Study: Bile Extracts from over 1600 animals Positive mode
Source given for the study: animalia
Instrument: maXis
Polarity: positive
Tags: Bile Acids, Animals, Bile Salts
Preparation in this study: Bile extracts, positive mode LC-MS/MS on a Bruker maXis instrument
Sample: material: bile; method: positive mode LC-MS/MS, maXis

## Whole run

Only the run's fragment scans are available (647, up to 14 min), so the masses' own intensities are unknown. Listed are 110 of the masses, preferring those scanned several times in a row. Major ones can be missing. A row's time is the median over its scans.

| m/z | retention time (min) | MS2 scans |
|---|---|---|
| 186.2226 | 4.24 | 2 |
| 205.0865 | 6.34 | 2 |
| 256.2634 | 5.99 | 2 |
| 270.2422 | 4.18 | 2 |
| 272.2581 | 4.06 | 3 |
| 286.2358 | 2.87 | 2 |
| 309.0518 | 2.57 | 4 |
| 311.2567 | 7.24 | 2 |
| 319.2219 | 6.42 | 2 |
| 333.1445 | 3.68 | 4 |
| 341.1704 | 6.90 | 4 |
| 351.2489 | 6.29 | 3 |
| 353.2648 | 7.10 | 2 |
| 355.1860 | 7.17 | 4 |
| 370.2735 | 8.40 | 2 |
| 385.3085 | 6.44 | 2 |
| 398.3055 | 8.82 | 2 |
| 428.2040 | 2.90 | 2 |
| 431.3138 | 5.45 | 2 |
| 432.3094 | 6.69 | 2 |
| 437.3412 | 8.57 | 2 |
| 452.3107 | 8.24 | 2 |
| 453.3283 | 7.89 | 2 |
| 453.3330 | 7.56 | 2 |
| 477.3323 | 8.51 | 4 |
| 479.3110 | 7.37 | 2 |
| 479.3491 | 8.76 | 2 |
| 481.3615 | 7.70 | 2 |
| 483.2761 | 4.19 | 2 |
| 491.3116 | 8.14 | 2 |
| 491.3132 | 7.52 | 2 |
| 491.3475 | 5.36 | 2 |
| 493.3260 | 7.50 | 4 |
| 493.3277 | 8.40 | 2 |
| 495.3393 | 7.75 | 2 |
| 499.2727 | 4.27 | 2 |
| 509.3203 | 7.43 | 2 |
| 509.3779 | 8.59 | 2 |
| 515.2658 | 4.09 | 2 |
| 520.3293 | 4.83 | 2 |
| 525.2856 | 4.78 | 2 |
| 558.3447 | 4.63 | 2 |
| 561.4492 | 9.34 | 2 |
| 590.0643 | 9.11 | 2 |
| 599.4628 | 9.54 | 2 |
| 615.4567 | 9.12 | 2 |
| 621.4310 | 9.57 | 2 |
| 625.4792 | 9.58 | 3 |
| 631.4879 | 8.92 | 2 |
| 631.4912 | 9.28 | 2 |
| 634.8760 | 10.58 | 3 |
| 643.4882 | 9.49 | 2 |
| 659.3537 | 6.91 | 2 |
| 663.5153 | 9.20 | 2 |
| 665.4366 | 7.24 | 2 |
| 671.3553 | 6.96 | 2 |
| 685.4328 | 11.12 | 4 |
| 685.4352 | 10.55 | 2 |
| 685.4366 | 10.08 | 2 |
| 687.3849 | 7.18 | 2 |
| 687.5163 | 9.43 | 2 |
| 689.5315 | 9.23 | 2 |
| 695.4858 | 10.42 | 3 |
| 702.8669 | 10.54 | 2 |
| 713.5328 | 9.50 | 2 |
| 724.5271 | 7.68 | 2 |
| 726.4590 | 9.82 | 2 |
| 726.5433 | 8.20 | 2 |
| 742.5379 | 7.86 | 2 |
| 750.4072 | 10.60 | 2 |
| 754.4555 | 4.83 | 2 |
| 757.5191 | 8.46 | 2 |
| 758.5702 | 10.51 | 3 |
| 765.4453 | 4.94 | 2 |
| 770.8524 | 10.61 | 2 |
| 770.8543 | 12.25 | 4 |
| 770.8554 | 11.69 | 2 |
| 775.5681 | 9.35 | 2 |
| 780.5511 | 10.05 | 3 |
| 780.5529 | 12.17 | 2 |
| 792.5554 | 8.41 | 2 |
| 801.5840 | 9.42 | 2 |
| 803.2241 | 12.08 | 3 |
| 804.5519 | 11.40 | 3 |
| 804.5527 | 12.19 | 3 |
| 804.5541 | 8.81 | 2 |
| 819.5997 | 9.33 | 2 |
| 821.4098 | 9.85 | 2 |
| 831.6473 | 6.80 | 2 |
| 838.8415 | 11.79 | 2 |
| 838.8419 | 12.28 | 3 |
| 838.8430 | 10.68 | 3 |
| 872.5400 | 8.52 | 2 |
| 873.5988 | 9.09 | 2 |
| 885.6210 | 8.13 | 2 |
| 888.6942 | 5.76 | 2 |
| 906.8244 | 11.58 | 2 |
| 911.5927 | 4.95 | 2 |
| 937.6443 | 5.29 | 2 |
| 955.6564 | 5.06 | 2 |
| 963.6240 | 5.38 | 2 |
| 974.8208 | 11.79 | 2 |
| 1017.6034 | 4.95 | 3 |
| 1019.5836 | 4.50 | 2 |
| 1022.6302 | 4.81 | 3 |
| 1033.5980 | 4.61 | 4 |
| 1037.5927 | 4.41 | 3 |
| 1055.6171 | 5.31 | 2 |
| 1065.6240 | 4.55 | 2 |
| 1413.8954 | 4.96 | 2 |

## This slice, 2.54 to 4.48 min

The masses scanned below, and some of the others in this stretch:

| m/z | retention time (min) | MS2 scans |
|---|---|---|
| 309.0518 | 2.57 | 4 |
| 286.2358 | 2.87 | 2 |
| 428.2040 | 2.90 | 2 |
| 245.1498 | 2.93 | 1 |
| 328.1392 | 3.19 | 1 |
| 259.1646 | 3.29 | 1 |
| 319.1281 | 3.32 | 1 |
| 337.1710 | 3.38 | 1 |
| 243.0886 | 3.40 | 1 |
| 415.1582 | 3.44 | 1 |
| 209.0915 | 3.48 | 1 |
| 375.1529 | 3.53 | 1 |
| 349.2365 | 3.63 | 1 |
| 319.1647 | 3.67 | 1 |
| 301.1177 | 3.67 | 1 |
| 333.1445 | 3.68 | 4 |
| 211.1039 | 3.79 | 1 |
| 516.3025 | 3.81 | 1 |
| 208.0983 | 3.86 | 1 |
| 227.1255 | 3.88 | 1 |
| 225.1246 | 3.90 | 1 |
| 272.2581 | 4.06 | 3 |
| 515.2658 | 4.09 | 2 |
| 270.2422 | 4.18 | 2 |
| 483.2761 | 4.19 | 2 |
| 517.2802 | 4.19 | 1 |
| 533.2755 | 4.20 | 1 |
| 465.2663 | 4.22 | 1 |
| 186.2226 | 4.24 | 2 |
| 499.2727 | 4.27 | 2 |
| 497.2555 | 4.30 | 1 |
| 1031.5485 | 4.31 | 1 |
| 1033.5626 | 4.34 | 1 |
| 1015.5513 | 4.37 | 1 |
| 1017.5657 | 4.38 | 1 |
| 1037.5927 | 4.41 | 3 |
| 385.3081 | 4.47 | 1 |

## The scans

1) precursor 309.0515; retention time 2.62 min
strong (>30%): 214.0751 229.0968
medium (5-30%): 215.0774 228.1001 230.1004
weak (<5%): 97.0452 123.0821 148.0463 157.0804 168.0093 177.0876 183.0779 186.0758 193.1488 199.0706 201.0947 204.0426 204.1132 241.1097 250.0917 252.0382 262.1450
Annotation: Precursor loses SO3 to 229.0968. Ranked ion formulas (unconfirmed): C13H13N2O5S+ 0.09. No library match.

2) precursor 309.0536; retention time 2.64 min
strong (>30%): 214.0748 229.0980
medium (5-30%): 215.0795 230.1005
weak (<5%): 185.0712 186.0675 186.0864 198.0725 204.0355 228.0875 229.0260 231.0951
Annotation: Precursor loses SO3 to 229.0980. Ranked ion formulas (unconfirmed): C13H13N2O5S+ 0.67; C14H15ClN2O2P+ 0.26. The first would be C13H12N2O5S as [M+H]+. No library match.

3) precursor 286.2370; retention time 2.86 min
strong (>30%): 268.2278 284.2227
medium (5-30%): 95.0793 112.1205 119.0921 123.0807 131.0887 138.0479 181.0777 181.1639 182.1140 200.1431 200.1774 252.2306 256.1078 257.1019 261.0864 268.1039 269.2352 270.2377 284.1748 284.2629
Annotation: Ion C16H32NO3+, likely [M+H]+ of C16H31NO3; structure open. Estimated probability 0.76.
Peak assignments: 123.0807 C8H11O+; 268.2278 C16H30NO2+ (loss of H2O)

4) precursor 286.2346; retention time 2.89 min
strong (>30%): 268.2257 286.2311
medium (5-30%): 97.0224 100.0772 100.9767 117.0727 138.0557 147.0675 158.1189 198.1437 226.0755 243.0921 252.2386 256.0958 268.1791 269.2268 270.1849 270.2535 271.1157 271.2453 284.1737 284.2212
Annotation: Ion C16H32NO3+, likely [M+H]+ of C16H31NO3; structure open. A better scan would help confirm this. Estimated probability 0.71.
Peak assignments: 268.2257 C16H30NO2+ (loss of H2O)

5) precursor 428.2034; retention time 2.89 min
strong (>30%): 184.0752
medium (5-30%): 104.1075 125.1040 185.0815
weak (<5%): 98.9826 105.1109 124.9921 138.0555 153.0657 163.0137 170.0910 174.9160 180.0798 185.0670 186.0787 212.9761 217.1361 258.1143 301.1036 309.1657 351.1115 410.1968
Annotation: Likely the lipid LPC 9:1;O2 (C17H34NO9P, [M+H]+). Estimated probability 0.73.
Peak assignments: 104.1075 C5H14NO+; 184.0752 C12H10NO+

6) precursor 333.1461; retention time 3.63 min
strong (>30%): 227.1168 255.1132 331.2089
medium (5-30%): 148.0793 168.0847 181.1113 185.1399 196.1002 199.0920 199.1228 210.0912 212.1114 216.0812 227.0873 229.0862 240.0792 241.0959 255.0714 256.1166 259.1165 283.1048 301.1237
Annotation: Tentative composition C17H21N2O5+. A better scan would help confirm this.

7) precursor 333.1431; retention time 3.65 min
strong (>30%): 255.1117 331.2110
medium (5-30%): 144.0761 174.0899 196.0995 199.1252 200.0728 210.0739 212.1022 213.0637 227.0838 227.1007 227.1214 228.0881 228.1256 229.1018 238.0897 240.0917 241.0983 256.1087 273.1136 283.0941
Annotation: Tentative composition C17H21N2O5+. Another ion of the same compound would help confirm this. Estimated probability 0.74.
Peak assignments: 174.0899 C11H12NO+ (loss of C6H9NO4); 210.0739 C10H12NO4+ (loss of C7H9NO); 213.0637 C12H9N2O2+ (loss of C5H12O3); 227.1007 C10H15N2O4+ (loss of C7H6O); 228.0881 C10H14NO5+ (loss of C7H7N); 241.0983 C14H13N2O2+ (loss of C3H8O3); 255.1117 C15H15N2O2+ (loss of C2H6O3); 273.1136 C16H17O4+ (loss of CH4N2O)

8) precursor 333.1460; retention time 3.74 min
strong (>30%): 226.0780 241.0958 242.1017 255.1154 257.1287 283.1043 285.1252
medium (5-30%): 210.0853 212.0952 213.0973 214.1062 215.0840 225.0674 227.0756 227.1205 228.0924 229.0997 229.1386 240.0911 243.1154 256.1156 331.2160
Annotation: Tentative composition C17H21N2O5+. Another ion of the same compound would help confirm this.

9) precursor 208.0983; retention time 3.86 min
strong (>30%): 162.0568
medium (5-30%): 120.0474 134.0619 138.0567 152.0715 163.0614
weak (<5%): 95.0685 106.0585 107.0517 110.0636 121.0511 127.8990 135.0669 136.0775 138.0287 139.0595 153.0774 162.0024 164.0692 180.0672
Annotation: Precursor loses C2H6O to 162.0568. Ranked ion formulas (unconfirmed): C8H18NO3S+ 0.15. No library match.

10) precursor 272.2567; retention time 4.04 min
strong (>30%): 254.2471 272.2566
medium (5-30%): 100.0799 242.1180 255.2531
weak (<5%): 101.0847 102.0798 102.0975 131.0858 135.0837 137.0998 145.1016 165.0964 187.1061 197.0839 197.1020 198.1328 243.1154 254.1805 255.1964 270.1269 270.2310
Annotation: Ion C16H34NO2+, likely [M+H]+ of C16H33NO2; structure open. A better scan would help confirm this. Estimated probability 0.73.
Peak assignments: 254.2471 C16H32NO+ (loss of H2O); 272.2566 precursor

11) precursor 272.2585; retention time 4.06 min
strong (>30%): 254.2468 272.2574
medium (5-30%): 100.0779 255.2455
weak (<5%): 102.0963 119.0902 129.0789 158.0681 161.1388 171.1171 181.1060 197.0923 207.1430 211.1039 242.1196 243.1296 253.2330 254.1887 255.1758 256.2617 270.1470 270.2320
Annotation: Ion formula C16H34NO2+; adduct and structure open. Estimated probability 0.90.
Peak assignments: 254.2468 C16H32NO+ (loss of H2O); 272.2574 precursor

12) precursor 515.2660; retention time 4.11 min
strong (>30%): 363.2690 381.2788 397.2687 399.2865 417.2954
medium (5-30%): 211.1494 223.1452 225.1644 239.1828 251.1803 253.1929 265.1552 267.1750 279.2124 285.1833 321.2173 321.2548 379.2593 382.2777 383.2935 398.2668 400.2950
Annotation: Ion formula C26H43O8S+; adduct and structure open. Estimated probability 0.92.
Peak assignments: 225.1644 C17H21+; 239.1828 C15H27S+; 253.1929 C19H25+; 285.1833 C19H25O2+; 321.2548 C24H33+; 363.2690 C23H39OS+ (loss of C3H4O7); 381.2788 C23H41O2S+ (loss of C3H2O6); 383.2935 C23H43O2S+ (loss of C3O6); 417.2954 C26H41O4+ (loss of H2O4S)

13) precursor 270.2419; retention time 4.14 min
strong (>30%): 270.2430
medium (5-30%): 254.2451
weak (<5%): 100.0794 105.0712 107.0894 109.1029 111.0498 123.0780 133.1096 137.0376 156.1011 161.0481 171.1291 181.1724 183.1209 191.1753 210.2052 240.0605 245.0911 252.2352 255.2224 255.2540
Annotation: Tentative composition C16H32NO2+.

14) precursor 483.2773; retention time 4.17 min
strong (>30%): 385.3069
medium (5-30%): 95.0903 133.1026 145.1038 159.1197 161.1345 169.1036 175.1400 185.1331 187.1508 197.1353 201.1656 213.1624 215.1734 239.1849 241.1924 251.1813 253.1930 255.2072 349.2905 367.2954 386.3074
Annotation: Ion C26H43O6S+, likely [M+H-2H2O]+ of C26H46O8S; structure open. Estimated probability 0.89. Likely class: Steroids and steroid derivatives.
Peak assignments: 145.1038 C8H17S+; 159.1197 C9H19S+; 161.1345 C9H21S+; 169.1036 C10H17S+; 185.1331 C14H17+; 187.1508 C11H23S+; 197.1353 C12H21S+; 201.1656 C12H25S+; 213.1624 C16H21+; 241.1924 C18H25+; 253.1930 C19H25+; 349.2905 C23H41S+ (loss of C3H2O6); 385.3069 C26H41O2+ (loss of H2O4S)

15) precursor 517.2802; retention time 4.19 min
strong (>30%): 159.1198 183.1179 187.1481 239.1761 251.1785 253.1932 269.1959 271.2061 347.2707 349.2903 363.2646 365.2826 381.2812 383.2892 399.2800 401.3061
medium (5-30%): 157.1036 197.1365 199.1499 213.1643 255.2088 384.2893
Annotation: Tentative composition C26H45O8S+. Estimated probability 0.88.
Chance of each structure for C26H44O8S [M+H]+: CC(C=CC(C)C1CC(O)C2C3CC(O)C4(O)CC(O)CCC4(C)C3CCC12C)COS(=O)(=O)O 14%; not listed 86%
Peak assignments: 157.1036 C9H17S+; 159.1198 C9H19S+; 183.1179 C14H15+; 187.1481 C14H19+; 197.1365 C12H21S+; 199.1499 C12H23S+; 213.1643 C16H21+; 251.1785 C19H23+; 253.1932 C19H25+; 255.2088 C19H27+; 349.2903 C23H41S+ (loss of C3H4O8); 401.3061 C23H45O3S+ (loss of C3O5)

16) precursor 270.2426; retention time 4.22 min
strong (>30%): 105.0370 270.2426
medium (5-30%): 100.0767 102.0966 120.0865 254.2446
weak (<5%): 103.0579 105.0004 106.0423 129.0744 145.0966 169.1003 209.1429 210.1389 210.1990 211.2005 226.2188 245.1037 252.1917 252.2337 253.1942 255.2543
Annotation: Tentative composition C16H32NO2+.

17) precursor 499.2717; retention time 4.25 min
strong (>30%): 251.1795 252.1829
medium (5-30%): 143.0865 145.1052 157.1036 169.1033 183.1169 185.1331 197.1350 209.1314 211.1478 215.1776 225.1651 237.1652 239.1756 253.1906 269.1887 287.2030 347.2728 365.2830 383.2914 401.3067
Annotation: Ion formula C26H43O7S+; adduct and structure open. Estimated probability 0.98.
Peak assignments: 143.0865 C11H11+; 145.1052 C8H17S+; 157.1036 C9H17S+; 169.1033 C10H17S+; 183.1169 C14H15+; 185.1331 C14H17+; 197.1350 C12H21S+; 209.1314 C16H17+; 211.1478 C16H19+; 215.1776 C16H23+; 251.1795 C19H23+; 269.1887 C19H25O+; 287.2030 C16H31O2S+; 347.2728 C23H39S+ (loss of C3H4O7); 401.3067 C26H41O3+ (loss of H2O4S)

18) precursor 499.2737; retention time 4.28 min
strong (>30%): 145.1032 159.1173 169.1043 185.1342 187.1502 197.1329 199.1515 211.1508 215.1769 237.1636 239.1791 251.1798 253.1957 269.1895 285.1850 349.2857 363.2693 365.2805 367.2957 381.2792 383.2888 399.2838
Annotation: Ion formula C26H43O7S+; adduct and structure open. Estimated probability 0.96. Likely class: Steroids and steroid derivatives. A better scan would help confirm this.
Peak assignments: 145.1032 C8H17S+; 159.1173 C12H15+; 169.1043 C10H17S+; 185.1342 C11H21S+; 187.1502 C11H23S+; 197.1329 C15H17+; 199.1515 C12H23S+; 211.1508 C13H23S+; 237.1636 C18H21+; 239.1791 C18H23+; 251.1798 C19H23+; 269.1895 C19H25O+; 285.1850 C19H25O2+; 363.2693 C23H39OS+ (loss of C3H4O6); 381.2792 C23H41O2S+ (loss of C3H2O5)

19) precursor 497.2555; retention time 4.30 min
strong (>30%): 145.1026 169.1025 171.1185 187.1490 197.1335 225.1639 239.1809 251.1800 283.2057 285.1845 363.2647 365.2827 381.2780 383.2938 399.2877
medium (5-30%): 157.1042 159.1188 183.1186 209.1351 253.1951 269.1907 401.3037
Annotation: Tentative composition C26H41O7S+. Another ion of the same compound would help confirm this. Estimated probability 0.84.
Peak assignments: 157.1042 C9H17S+; 159.1188 C9H19S+; 169.1025 C13H13+; 171.1185 C10H19S+; 183.1186 C11H19S+; 187.1490 C14H19+; 197.1335 C15H17+; 209.1351 C13H21S+; 225.1639 C17H21+; 253.1951 C19H25+; 283.2057 C20H27O+; 285.1845 C19H25O2+; 381.2780 C23H41O2S+ (loss of C3O5); 399.2877 C26H39O3+ (loss of H2O4S); 401.3037 C26H41O3+ (loss of O4S)

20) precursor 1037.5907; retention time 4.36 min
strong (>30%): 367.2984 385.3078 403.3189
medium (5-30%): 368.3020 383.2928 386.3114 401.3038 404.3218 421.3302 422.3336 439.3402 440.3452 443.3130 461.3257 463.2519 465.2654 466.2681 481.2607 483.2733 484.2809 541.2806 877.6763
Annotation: Ion formula C52H93O16S2+; adduct and structure open. Estimated probability 0.99.
Peak assignments: 367.2984 C26H39O+; 383.2928 C26H39O2+; 385.3078 C26H41O2+; 401.3038 C26H41O3+; 403.3189 C26H43O3+; 443.3130 C28H43O4+

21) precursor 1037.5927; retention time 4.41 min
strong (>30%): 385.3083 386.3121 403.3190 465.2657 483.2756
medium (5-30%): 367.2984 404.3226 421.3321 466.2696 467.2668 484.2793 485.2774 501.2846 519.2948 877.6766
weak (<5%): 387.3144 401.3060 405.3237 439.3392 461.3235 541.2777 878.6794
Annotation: Ion formula C52H93O16S2+; adduct and structure open. Estimated probability 0.99. Likely class: Steroids and steroid derivatives.
Peak assignments: 367.2984 C26H39O+; 385.3083 C26H41O2+; 403.3190 C26H43O3+

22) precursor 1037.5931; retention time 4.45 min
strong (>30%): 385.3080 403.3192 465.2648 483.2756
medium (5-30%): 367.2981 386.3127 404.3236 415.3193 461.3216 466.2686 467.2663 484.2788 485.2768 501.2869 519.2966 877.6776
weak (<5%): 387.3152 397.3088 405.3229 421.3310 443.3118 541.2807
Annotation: Ion formula C52H93O16S2+; adduct and structure open. Estimated probability 0.99. Likely class: Steroids and steroid derivatives.
Peak assignments: 367.2981 C26H39O+; 385.3080 C26H41O2+; 403.3192 C26H43O3+; 443.3118 C28H43O4+

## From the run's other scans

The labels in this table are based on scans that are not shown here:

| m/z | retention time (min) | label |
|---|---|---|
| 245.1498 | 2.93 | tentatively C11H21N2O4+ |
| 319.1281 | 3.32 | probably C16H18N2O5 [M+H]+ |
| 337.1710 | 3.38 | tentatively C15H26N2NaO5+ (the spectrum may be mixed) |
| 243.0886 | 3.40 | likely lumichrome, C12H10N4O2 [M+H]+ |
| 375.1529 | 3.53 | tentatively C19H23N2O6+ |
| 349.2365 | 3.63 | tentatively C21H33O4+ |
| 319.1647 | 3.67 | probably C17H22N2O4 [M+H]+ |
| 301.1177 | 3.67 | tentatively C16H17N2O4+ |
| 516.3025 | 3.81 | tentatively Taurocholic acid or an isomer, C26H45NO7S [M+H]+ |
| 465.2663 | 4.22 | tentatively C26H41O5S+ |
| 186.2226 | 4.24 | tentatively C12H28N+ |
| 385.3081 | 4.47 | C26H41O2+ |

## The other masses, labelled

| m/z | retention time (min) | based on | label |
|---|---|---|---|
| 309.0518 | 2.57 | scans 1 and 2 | unlabelled |
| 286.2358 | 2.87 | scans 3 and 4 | probably C16H31NO3 [M+H]+ |
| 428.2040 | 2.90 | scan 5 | likely LPC 9:1;O2, C17H34NO9P [M+H]+ |
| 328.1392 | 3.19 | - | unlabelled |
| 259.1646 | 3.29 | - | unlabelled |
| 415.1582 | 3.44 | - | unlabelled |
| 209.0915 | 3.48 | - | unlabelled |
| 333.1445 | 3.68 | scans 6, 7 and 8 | tentatively C17H21N2O5+ |
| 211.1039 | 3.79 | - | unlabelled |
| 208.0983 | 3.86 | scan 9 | unlabelled |
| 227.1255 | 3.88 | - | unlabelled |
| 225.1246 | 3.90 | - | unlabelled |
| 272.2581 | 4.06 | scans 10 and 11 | probably C16H33NO2 [M+H]+ |
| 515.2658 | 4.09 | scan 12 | C26H43O8S+ |
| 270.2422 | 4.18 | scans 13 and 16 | tentatively C16H32NO2+ |
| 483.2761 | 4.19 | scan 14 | probably C26H46O8S [M+H-2H2O]+ |
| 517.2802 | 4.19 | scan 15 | tentatively C26H45O8S+ |
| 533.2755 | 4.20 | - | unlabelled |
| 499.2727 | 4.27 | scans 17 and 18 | C26H43O7S+ |
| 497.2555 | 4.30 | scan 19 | tentatively C26H41O7S+ |
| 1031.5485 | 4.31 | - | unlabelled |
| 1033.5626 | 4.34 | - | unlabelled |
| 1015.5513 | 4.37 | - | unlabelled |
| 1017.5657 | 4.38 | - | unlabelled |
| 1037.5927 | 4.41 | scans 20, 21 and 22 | C52H93O16S2+ |